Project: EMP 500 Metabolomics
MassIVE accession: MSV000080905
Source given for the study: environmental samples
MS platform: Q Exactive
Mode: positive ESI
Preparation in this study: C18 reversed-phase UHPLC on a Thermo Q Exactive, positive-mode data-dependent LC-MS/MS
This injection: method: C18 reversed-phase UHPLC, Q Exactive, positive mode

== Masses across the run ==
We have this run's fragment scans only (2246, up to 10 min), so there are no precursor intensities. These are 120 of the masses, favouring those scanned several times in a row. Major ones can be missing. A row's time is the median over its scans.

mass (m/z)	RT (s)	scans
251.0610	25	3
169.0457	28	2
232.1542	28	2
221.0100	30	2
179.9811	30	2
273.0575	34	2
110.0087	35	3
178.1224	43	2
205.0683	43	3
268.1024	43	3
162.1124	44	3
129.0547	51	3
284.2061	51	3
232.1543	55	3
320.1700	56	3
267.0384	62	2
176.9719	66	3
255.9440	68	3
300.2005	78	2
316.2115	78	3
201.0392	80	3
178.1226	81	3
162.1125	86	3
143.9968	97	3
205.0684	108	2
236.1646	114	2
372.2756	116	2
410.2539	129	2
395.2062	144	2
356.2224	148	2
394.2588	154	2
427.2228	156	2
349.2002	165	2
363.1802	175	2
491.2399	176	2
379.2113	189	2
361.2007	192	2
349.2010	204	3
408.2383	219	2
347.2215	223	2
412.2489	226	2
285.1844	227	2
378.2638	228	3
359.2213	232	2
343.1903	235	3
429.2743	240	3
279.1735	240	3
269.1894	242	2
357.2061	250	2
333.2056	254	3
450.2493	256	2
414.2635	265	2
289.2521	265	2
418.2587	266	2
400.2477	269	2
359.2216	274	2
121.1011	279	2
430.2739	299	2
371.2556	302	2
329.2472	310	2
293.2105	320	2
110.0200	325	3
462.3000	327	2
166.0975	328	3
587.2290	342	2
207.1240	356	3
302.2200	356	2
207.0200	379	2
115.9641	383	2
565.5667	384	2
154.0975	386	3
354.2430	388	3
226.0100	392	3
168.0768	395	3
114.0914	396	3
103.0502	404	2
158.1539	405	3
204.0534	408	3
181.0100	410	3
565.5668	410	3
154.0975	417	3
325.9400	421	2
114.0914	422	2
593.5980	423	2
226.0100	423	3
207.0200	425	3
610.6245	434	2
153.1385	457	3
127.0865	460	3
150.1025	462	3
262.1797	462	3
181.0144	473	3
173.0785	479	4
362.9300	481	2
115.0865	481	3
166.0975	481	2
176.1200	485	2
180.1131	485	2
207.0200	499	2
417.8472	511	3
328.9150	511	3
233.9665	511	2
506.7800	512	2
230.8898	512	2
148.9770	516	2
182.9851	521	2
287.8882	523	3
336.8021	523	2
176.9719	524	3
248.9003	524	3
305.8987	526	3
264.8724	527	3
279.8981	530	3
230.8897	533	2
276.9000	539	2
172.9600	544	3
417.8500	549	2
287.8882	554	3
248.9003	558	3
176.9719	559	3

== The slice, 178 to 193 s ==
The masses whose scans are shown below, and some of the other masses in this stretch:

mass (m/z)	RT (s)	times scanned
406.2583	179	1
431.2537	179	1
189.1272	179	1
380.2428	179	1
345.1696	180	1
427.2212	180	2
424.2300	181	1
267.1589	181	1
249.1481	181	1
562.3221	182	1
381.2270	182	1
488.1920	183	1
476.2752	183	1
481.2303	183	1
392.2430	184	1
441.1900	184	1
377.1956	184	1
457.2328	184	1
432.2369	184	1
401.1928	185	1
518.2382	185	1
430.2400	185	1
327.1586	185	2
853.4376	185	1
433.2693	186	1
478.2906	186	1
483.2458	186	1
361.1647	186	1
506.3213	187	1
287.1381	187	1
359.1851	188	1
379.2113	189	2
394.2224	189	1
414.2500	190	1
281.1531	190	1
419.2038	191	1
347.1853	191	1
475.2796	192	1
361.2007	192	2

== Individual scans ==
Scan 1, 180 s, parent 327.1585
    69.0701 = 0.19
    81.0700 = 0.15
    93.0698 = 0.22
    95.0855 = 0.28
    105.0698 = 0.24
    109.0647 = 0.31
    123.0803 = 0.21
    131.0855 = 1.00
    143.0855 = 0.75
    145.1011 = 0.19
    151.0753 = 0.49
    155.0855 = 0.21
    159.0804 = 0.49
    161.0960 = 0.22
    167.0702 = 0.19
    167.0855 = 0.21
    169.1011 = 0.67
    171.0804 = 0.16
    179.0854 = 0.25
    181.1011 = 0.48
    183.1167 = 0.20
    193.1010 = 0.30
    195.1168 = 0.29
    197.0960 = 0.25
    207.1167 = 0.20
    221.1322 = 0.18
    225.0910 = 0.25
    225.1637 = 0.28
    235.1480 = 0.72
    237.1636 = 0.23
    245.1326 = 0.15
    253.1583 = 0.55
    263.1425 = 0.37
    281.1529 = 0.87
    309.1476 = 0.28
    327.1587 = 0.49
Composition C20H23O4+; not identified further.
Peak assignments:
  327.1587: precursor
  309.1476: C20H21O3+ (H2O lost)
  281.1529: C19H21O2+ (CH2O2 lost)
  263.1425: C19H19O+ (CH2O2 + H2O lost)
  253.1583: C18H21O+ (C2H2O3 lost)
  245.1326: C19H17+
  237.1636: C18H21+ (C2H2O4 lost)
  235.1480: C18H19+ (C2H4O4 lost)
  225.1637: C17H21+
  225.0910: C15H13O2+
  221.1322: C17H17+
  207.1167: C16H15+
  197.0960: C14H13O+
  195.1168: C15H15+
  193.1010: C15H13+
  183.1167: C14H15+
  181.1011: C14H13+
  179.0854: C14H11+
  171.0804: C12H11O+
  169.1011: C13H13+
  167.0855: C13H11+
  167.0702: C9H11O3+
  161.0960: C11H13O+
  159.0804: C11H11O+
  155.0855: C12H11+
  151.0753: C9H11O2+
  143.0855: C11H11+
  123.0803: C8H11O+
  109.0647: C7H9O+
  105.0698: C8H9+
  95.0855: C7H11+
  93.0698: C7H9+
  81.0700: C6H9+
  69.0701: C5H9+

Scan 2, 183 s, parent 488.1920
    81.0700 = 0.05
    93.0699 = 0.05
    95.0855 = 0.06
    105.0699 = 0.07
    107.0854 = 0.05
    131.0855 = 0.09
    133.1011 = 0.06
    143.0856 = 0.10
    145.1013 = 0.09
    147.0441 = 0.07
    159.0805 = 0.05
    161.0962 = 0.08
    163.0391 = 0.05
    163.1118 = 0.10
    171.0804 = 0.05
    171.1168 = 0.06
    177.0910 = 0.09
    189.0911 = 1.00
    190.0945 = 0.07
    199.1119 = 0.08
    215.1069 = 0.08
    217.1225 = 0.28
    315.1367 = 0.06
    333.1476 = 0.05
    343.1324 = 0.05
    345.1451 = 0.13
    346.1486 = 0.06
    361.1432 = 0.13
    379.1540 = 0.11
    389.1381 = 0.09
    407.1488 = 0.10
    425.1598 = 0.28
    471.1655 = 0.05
Ranked ion formulas (unconfirmed): C25H30NO9+, score 0.50. Fragments with one fitting formula: 171.1168 C13H15+, 163.1118 C11H15O+, 143.0856 C11H11+, 133.1011 C10H13+, 107.0854 C8H11+, 105.0699 C8H9+, 95.0855 C7H11+.

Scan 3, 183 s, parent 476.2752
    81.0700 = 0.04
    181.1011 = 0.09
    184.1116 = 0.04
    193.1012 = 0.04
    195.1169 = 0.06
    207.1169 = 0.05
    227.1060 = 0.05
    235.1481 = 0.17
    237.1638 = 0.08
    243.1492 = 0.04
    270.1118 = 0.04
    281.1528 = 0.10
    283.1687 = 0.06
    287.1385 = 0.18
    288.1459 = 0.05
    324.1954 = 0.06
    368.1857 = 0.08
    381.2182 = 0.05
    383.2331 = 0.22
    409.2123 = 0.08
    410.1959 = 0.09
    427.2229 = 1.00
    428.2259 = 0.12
Ranked ion formulas (unconfirmed): C25H38N3O6+, score 0.24.

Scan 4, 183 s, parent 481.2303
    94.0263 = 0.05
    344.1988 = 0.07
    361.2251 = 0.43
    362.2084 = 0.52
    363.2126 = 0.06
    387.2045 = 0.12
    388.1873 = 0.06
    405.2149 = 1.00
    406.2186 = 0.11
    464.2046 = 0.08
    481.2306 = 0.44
C25H34N2NaO6+; most likely C25H34N2O6 as [M+Na]+. No structure assigned. This ion alone may not settle the call.
Peak assignments:
  481.2306: precursor
  464.2046: C25H31NNaO6+ (NH3 lost)
  405.2149: C23H30N2NaO3+ (C2H4O3 lost)
  388.1873: C23H27NNaO3+ (C2H7NO3 lost)
  387.2045: C23H28N2NaO2+ (C2H6O4 lost)
  362.2084: C22H29NNaO2+
  361.2251: C22H30N2NaO+
  344.1988: C22H27NNaO+
  94.0263: C3H5NNaO+

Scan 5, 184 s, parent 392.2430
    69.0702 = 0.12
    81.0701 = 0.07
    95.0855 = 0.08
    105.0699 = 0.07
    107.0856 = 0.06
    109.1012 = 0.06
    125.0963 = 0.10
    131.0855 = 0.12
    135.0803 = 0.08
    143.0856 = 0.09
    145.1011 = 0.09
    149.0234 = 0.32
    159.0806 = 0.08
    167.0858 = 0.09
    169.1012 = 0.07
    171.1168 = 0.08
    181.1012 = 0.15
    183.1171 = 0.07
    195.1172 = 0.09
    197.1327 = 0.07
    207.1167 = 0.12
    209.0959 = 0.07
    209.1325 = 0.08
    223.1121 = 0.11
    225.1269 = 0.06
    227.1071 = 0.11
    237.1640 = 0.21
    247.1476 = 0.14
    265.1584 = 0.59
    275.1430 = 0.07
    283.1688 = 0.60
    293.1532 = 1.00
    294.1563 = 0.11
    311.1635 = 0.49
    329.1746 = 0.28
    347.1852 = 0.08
Best ion formula, uncertain: C22H34NO5+.
Peak assignments:
  347.1852: C20H27O5+ (C2H7N lost)
  329.1746: C20H25O4+
  311.1635: C20H23O3+
  293.1532: C20H21O2+
  283.1688: C19H23O2+
  275.1430: C20H19O+
  265.1584: C19H21O+
  247.1476: C19H19+
  209.1325: C16H17+
  209.0959: C15H13O+
  207.1167: C16H15+
  197.1327: C15H17+
  195.1172: C15H15+
  183.1171: C14H15+
  181.1012: C14H13+
  171.1168: C13H15+
  169.1012: C13H13+
  167.0858: C13H11+
  159.0806: C11H11O+
  149.0234: C8H5O3+
  143.0856: C11H11+
  135.0803: C9H11O+
  125.0963: C8H13O+
  109.1012: C8H13+
  107.0856: C8H11+
  105.0699: C8H9+
  95.0855: C7H11+
  81.0701: C6H9+
  69.0702: C5H9+

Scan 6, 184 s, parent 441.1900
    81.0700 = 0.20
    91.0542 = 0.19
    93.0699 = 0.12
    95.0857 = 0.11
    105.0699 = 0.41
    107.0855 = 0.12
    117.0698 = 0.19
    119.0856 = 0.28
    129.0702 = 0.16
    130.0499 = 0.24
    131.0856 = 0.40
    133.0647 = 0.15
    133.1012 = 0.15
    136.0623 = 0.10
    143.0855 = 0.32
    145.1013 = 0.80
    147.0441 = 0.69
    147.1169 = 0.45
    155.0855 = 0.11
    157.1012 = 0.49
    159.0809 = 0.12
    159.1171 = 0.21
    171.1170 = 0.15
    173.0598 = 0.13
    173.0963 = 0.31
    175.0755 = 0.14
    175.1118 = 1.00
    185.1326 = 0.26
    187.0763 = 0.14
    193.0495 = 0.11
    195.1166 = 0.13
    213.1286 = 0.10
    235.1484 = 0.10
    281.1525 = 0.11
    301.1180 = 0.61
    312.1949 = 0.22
Best ion formula, uncertain: C25H29O7+.
Peak assignments:
  281.1525: C19H21O2+
  235.1484: C18H19+
  195.1166: C15H15+
  193.0495: C10H9O4+
  187.0763: C12H11O2+
  185.1326: C14H17+
  175.1118: C12H15O+
  175.0755: C11H11O2+
  173.0963: C12H13O+
  173.0598: C11H9O2+
  171.1170: C13H15+
  159.1171: C12H15+
  159.0809: C11H11O+
  157.1012: C12H13+
  155.0855: C12H11+
  147.1169: C11H15+
  147.0441: C9H7O2+
  143.0855: C11H11+
  133.1012: C10H13+
  133.0647: C9H9O+
  129.0702: C10H9+
  119.0856: C9H11+
  117.0698: C9H9+
  107.0855: C8H11+
  105.0699: C8H9+
  95.0857: C7H11+
  93.0699: C7H9+
  91.0542: C7H7+
  81.0700: C6H9+

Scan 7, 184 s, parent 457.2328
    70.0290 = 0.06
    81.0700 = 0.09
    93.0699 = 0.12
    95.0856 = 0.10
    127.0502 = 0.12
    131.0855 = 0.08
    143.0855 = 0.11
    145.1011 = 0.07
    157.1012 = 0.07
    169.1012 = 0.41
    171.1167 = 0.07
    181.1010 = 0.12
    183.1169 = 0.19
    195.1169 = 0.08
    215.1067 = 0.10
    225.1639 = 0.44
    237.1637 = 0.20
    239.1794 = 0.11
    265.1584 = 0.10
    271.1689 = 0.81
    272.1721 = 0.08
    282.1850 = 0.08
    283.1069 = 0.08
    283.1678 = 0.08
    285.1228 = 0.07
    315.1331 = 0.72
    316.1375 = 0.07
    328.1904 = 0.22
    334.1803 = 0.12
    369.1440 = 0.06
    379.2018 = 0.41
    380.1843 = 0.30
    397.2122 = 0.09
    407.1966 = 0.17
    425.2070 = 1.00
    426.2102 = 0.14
Best ion formula, uncertain: C25H33N2O6+.
Peak assignments:
  425.2070: C24H29N2O5+ (CH4O lost)
  407.1966: C24H27N2O4+
  397.2122: C23H29N2O4+ (C2H4O2 lost)
  380.1843: C23H26NO4+ (C2H7NO2 lost)
  379.2018: C23H27N2O3+ (C2H6O3 lost)
  369.1440: C20H21N2O5+ (C5H12O lost)
  334.1803: C22H24NO2+
  328.1904: C20H26NO3+
  315.1331: C17H19N2O4+
  285.1228: C16H17N2O3+
  283.1069: C16H15N2O3+
  282.1850: C19H24NO+
  271.1689: C18H23O2+
  265.1584: C19H21O+
  239.1794: C18H23+
  237.1637: C18H21+
  225.1639: C17H21+
  215.1067: C14H15O2+
  195.1169: C15H15+
  183.1169: C14H15+
  181.1010: C14H13+
  171.1167: C13H15+
  169.1012: C13H13+
  157.1012: C12H13+
  143.0855: C11H11+
  127.0502: C5H7N2O2+
  95.0856: C7H11+
  93.0699: C7H9+
  81.0700: C6H9+
  70.0290: C3H4NO+

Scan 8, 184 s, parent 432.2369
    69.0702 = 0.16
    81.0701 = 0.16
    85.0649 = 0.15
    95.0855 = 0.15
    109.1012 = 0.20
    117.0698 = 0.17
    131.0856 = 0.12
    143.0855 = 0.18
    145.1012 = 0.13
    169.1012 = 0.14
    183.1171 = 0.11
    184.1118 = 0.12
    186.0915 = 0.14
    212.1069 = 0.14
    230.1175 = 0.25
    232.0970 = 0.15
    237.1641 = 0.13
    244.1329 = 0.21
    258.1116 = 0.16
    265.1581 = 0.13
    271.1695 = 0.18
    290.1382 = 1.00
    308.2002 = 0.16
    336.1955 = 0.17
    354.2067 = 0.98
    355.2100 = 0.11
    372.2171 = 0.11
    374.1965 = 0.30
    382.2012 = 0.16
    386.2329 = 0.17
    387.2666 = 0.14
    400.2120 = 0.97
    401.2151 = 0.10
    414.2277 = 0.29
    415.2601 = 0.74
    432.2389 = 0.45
Composition C24H34NO6+; not identified further.
Peak assignments:
  432.2389: precursor
  414.2277: C24H32NO5+ (H2O lost)
  400.2120: C23H30NO5+ (CH4O lost)
  386.2329: C23H32NO4+ (CH2O2 lost)
  382.2012: C23H28NO4+
  374.1965: C21H28NO5+ (C3H6O lost)
  372.2171: C22H30NO4+ (C2H4O2 lost)
  354.2067: C22H28NO3+ (C2H6O3 lost)
  336.1955: C22H26NO2+
  308.2002: C21H26NO+
  290.1382: C16H20NO4+
  271.1695: C18H23O2+
  265.1581: C19H21O+
  258.1116: C15H16NO3+
  244.1329: C15H18NO2+
  237.1641: C18H21+
  232.0970: C13H14NO3+
  230.1175: C14H16NO2+
  212.1069: C14H14NO+
  186.0915: C12H12NO+
  184.1118: C13H14N+
  183.1171: C14H15+
  169.1012: C13H13+
  143.0855: C11H11+
  117.0698: C9H9+
  109.1012: C8H13+
  95.0855: C7H11+
  85.0649: C5H9O+
  81.0701: C6H9+
  69.0702: C5H9+

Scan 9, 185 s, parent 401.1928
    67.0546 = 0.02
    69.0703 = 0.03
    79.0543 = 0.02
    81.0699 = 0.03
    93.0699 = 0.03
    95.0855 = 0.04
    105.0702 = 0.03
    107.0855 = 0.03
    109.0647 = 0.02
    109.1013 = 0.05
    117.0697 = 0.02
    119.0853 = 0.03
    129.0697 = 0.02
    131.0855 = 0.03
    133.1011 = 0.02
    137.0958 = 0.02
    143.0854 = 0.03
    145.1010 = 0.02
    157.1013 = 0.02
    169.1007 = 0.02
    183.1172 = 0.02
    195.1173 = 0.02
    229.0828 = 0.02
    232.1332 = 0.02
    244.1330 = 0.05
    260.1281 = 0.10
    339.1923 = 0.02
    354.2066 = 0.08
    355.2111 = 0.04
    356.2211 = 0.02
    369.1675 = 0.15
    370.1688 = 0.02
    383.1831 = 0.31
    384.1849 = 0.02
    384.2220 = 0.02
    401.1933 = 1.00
C21H30NaO6+; most likely C21H30O6 as [M+Na]+. No structure assigned. Class: Prenol lipids.
Peak assignments:
  401.1933: precursor
  383.1831: C21H28NaO5+ (H2O lost)
  369.1675: C20H26NaO5+ (CH4O lost)
  339.1923: C20H28NaO3+ (CH2O3 lost)
  229.0828: C12H14NaO3+
  195.1173: C15H15+
  183.1172: C14H15+
  169.1007: C13H13+
  157.1013: C12H13+
  143.0854: C11H11+
  137.0958: C9H13O+
  133.1011: C10H13+
  129.0697: C10H9+
  119.0853: C9H11+
  117.0697: C9H9+
  109.1013: C8H13+
  109.0647: C7H9O+
  107.0855: C8H11+
  105.0702: C8H9+
  95.0855: C7H11+
  93.0699: C7H9+
  81.0699: C6H9+
  79.0543: C6H7+
  69.0703: C5H9+
  67.0546: C5H7+

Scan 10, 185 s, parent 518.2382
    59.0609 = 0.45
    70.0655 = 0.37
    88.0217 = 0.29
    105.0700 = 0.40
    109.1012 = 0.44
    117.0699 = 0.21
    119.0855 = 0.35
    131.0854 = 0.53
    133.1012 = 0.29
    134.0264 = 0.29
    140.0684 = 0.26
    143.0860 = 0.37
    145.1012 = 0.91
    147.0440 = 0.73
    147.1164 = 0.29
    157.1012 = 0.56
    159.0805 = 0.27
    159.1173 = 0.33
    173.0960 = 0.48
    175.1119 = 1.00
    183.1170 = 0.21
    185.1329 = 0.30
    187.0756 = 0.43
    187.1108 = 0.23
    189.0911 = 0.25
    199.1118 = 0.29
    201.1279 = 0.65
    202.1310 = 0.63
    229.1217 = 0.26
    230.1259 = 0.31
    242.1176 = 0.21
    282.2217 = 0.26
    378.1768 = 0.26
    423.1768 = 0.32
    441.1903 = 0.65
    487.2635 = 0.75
Best ion formula, uncertain: C27H36NO9+.
Peak assignments:
  441.1903: C25H29O7+ (C2H7NO2 lost)
  378.1768: C16H28NO9+
  282.2217: C20H28N+
  242.1176: C15H16NO2+
  229.1217: C15H17O2+
  201.1279: C14H17O+
  199.1118: C14H15O+
  189.0911: C12H13O2+
  187.1108: C13H15O+
  187.0756: C12H11O2+
  185.1329: C14H17+
  183.1170: C14H15+
  175.1119: C12H15O+
  173.0960: C12H13O+
  159.1173: C12H15+
  159.0805: C11H11O+
  157.1012: C12H13+
  147.1164: C11H15+
  147.0440: C9H7O2+
  143.0860: C11H11+
  133.1012: C10H13+
  119.0855: C9H11+
  117.0699: C9H9+
  109.1012: C8H13+
  105.0700: C8H9+

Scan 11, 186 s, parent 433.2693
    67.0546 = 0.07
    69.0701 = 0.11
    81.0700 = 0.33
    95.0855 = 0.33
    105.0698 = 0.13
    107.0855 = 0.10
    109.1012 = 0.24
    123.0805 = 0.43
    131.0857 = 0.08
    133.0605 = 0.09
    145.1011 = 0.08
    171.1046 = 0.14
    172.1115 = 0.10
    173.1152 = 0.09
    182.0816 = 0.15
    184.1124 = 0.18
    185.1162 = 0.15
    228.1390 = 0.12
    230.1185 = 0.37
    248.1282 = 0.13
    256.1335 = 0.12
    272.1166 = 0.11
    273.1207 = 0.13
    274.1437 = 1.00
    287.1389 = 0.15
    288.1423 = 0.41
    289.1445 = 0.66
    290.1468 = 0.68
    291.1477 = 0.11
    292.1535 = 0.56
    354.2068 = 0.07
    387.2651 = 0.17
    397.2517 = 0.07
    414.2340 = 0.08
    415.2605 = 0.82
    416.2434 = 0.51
Composition C24H37N2O5+; not identified further.
Peak assignments:
  416.2434: C24H34NO5+ (NH3 lost)
  415.2605: C24H35N2O4+ (H2O lost)
  387.2651: C23H35N2O3+ (CH2O2 lost)
  354.2068: C22H28NO3+
  292.1535: C16H22NO4+
  289.1445: C17H21O4+
  287.1389: C16H19N2O3+
  274.1437: C16H20NO3+
  272.1166: C15H16N2O3+•
  256.1335: C16H18NO2+
  248.1282: C14H18NO3+
  230.1185: C14H16NO2+
  228.1390: C15H18NO+
  184.1124: C13H14N+
  182.0816: C9H12NO3+
  172.1115: C12H14N+
  171.1046: C12H13N+•
  133.0605: C4H9N2O3+
  123.0805: C8H11O+
  109.1012: C8H13+
  107.0855: C8H11+
  105.0698: C8H9+
  95.0855: C7H11+
  81.0700: C6H9+
  69.0701: C5H9+
  67.0546: C5H7+

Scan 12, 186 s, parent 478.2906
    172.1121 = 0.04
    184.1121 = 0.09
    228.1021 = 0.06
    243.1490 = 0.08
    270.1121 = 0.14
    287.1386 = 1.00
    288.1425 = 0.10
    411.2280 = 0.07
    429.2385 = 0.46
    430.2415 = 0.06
Best ion formula, uncertain: C25H40N3O6+.
Peak assignments:
  429.2385: C24H33N2O5+
  411.2280: C24H31N2O4+
  287.1386: C16H19N2O3+
  243.1490: C15H19N2O+
  228.1021: C14H14NO2+
  184.1121: C13H14N+
  172.1121: C12H14N+

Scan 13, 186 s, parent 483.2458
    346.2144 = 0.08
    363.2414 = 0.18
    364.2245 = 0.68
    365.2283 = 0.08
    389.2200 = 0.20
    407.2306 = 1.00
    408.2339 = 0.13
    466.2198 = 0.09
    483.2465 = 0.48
Best ion formula, uncertain: C25H36N2NaO6+. This ion alone may not settle the call.
Peak assignments:
  483.2465: precursor
  466.2198: C25H33NNaO6+ (NH3 lost)
  407.2306: C23H32N2NaO3+ (C2H4O3 lost)
  389.2200: C23H30N2NaO2+ (C2H6O4 lost)
  364.2245: C22H31NNaO2+
  363.2414: C22H32N2NaO+
  346.2144: C22H29NNaO+

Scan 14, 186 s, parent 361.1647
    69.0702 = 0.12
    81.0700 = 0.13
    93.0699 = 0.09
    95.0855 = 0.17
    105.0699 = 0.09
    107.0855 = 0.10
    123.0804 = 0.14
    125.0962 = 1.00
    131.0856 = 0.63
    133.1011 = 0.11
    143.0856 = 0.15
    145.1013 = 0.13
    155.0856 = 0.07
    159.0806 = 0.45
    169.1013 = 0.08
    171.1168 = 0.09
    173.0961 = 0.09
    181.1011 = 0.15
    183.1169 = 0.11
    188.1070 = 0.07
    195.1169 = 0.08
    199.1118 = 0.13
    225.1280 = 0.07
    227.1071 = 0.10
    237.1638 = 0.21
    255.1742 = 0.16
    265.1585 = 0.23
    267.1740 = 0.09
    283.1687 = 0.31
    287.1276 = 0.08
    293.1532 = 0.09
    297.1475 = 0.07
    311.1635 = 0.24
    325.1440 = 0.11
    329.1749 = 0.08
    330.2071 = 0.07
C20H25O6+; most likely C20H24O6 as [M+H]+. No structure assigned.
Candidates for C20H24O6 [M+H]+, with the chance of each:
  Triptolide, CC(C)C12OC1C1OC13C1(C)CCC4=C(COC4=O)C1CC1OC13C2O: 0.17
  other: 0.83
Peak assignments:
  325.1440: C20H21O4+ (2 H2O lost)
  297.1475: C19H21O3+ (CH2O2 + H2O lost)
  287.1276: C17H19O4+ (C3H6O2 lost)
  283.1687: C19H23O2+ (CH2O4 lost)
  265.1585: C19H21O+ (CH4O5 lost)
  255.1742: C18H23O+
  237.1638: C18H21+
  227.1071: C15H15O2+
  225.1280: C16H17O+
  199.1118: C14H15O+
  195.1169: C15H15+
  183.1169: C14H15+
  181.1011: C14H13+
  173.0961: C12H13O+
  171.1168: C13H15+
  169.1013: C13H13+
  159.0806: C11H11O+
  155.0856: C12H11+
  143.0856: C11H11+
  133.1011: C10H13+
  125.0962: C8H13O+
  123.0804: C8H11O+
  107.0855: C8H11+
  105.0699: C8H9+
  95.0855: C7H11+
  93.0699: C7H9+
  81.0700: C6H9+
  69.0702: C5H9+

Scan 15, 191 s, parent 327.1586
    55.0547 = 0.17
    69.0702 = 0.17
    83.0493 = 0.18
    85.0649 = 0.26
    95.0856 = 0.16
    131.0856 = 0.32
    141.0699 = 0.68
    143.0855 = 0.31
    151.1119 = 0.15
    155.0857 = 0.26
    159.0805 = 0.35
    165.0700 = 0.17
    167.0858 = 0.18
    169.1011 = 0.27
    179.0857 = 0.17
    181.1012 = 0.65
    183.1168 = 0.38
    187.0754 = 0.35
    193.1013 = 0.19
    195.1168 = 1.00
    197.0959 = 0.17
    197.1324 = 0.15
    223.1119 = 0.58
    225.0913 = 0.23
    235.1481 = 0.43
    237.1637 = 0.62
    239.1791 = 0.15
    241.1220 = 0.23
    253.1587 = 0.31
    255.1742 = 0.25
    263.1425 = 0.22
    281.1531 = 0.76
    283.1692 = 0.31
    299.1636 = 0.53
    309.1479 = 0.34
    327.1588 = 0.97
Composition C20H23O4+; not identified further.
Peak assignments:
  327.1588: precursor
  309.1479: C20H21O3+ (H2O lost)
  299.1636: C19H23O3+ (CO lost)
  283.1692: C19H23O2+ (CO2 lost)
  281.1531: C19H21O2+ (CH2O2 lost)
  263.1425: C19H19O+ (CH2O2 + H2O lost)
  255.1742: C18H23O+ (C2O3 lost)
  253.1587: C18H21O+ (C2H2O3 lost)
  241.1220: C16H17O2+ (C4H6O2 lost)
  239.1791: C18H23+ (C2O4 lost)
  237.1637: C18H21+ (C2H2O4 lost)
  235.1481: C18H19+ (C2H4O4 lost)
  225.0913: C15H13O2+
  223.1119: C16H15O+
  197.1324: C15H17+
  197.0959: C14H13O+
  195.1168: C15H15+
  193.1013: C15H13+
  187.0754: C12H11O2+
  183.1168: C14H15+
  181.1012: C14H13+
  179.0857: C14H11+
  169.1011: C13H13+
  167.0858: C13H11+
  165.0700: C13H9+
  159.0805: C11H11O+
  155.0857: C12H11+
  151.1119: C10H15O+
  143.0855: C11H11+
  141.0699: C11H9+
  95.0856: C7H11+
  85.0649: C5H9O+
  83.0493: C5H7O+
  69.0702: C5H9+
  55.0547: C4H7+

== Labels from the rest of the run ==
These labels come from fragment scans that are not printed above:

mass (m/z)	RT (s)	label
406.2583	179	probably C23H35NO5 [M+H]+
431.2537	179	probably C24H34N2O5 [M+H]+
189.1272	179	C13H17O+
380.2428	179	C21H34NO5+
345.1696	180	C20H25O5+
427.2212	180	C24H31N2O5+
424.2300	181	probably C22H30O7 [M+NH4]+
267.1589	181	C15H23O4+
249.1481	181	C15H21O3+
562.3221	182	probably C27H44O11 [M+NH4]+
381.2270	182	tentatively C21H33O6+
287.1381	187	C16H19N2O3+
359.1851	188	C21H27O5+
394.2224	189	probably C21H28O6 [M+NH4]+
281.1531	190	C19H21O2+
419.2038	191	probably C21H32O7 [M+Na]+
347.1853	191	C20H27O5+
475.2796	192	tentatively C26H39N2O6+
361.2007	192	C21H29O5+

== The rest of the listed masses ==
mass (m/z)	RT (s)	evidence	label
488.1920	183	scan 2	unknown
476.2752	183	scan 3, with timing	probably [M+NH4]+ of the molecule that gives 481.2303 (C25H34N2O6)
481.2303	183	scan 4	probably C25H34N2O6 [M+Na]+
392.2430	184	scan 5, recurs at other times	tentatively C22H34NO5+ (perhaps background, or a peak's tail)
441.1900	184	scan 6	tentatively C25H29O7+
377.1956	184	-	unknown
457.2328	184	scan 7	tentatively C25H33N2O6+
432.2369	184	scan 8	C24H34NO6+
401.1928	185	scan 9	probably C21H30O6 [M+Na]+
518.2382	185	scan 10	tentatively C27H36NO9+
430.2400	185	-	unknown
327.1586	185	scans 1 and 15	C20H23O4+
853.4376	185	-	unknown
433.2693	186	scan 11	C24H37N2O5+
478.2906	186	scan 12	tentatively C25H40N3O6+
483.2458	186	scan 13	tentatively C25H36N2NaO6+
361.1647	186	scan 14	probably C20H24O6 [M+H]+
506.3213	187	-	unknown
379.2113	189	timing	probably [M+H]+ of the molecule that gives 401.1928 (C21H30O6)
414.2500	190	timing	probably [M+NH4]+ of the molecule that gives 419.2038 (C21H32O7)

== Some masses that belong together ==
- At 183 s, 2 masses probably come from one molecule, C25H34N2O6: 481.2303 [M+Na]+ and 476.2752 [M+NH4]+.
- At 185 s, 2 masses probably come from one molecule, C21H30O6: 401.1928 [M+Na]+ and 379.2113 [M+H]+.
- At 191 s, 2 masses probably come from one molecule, C21H32O7: 419.2038 [M+Na]+ and 414.2500 [M+NH4]+.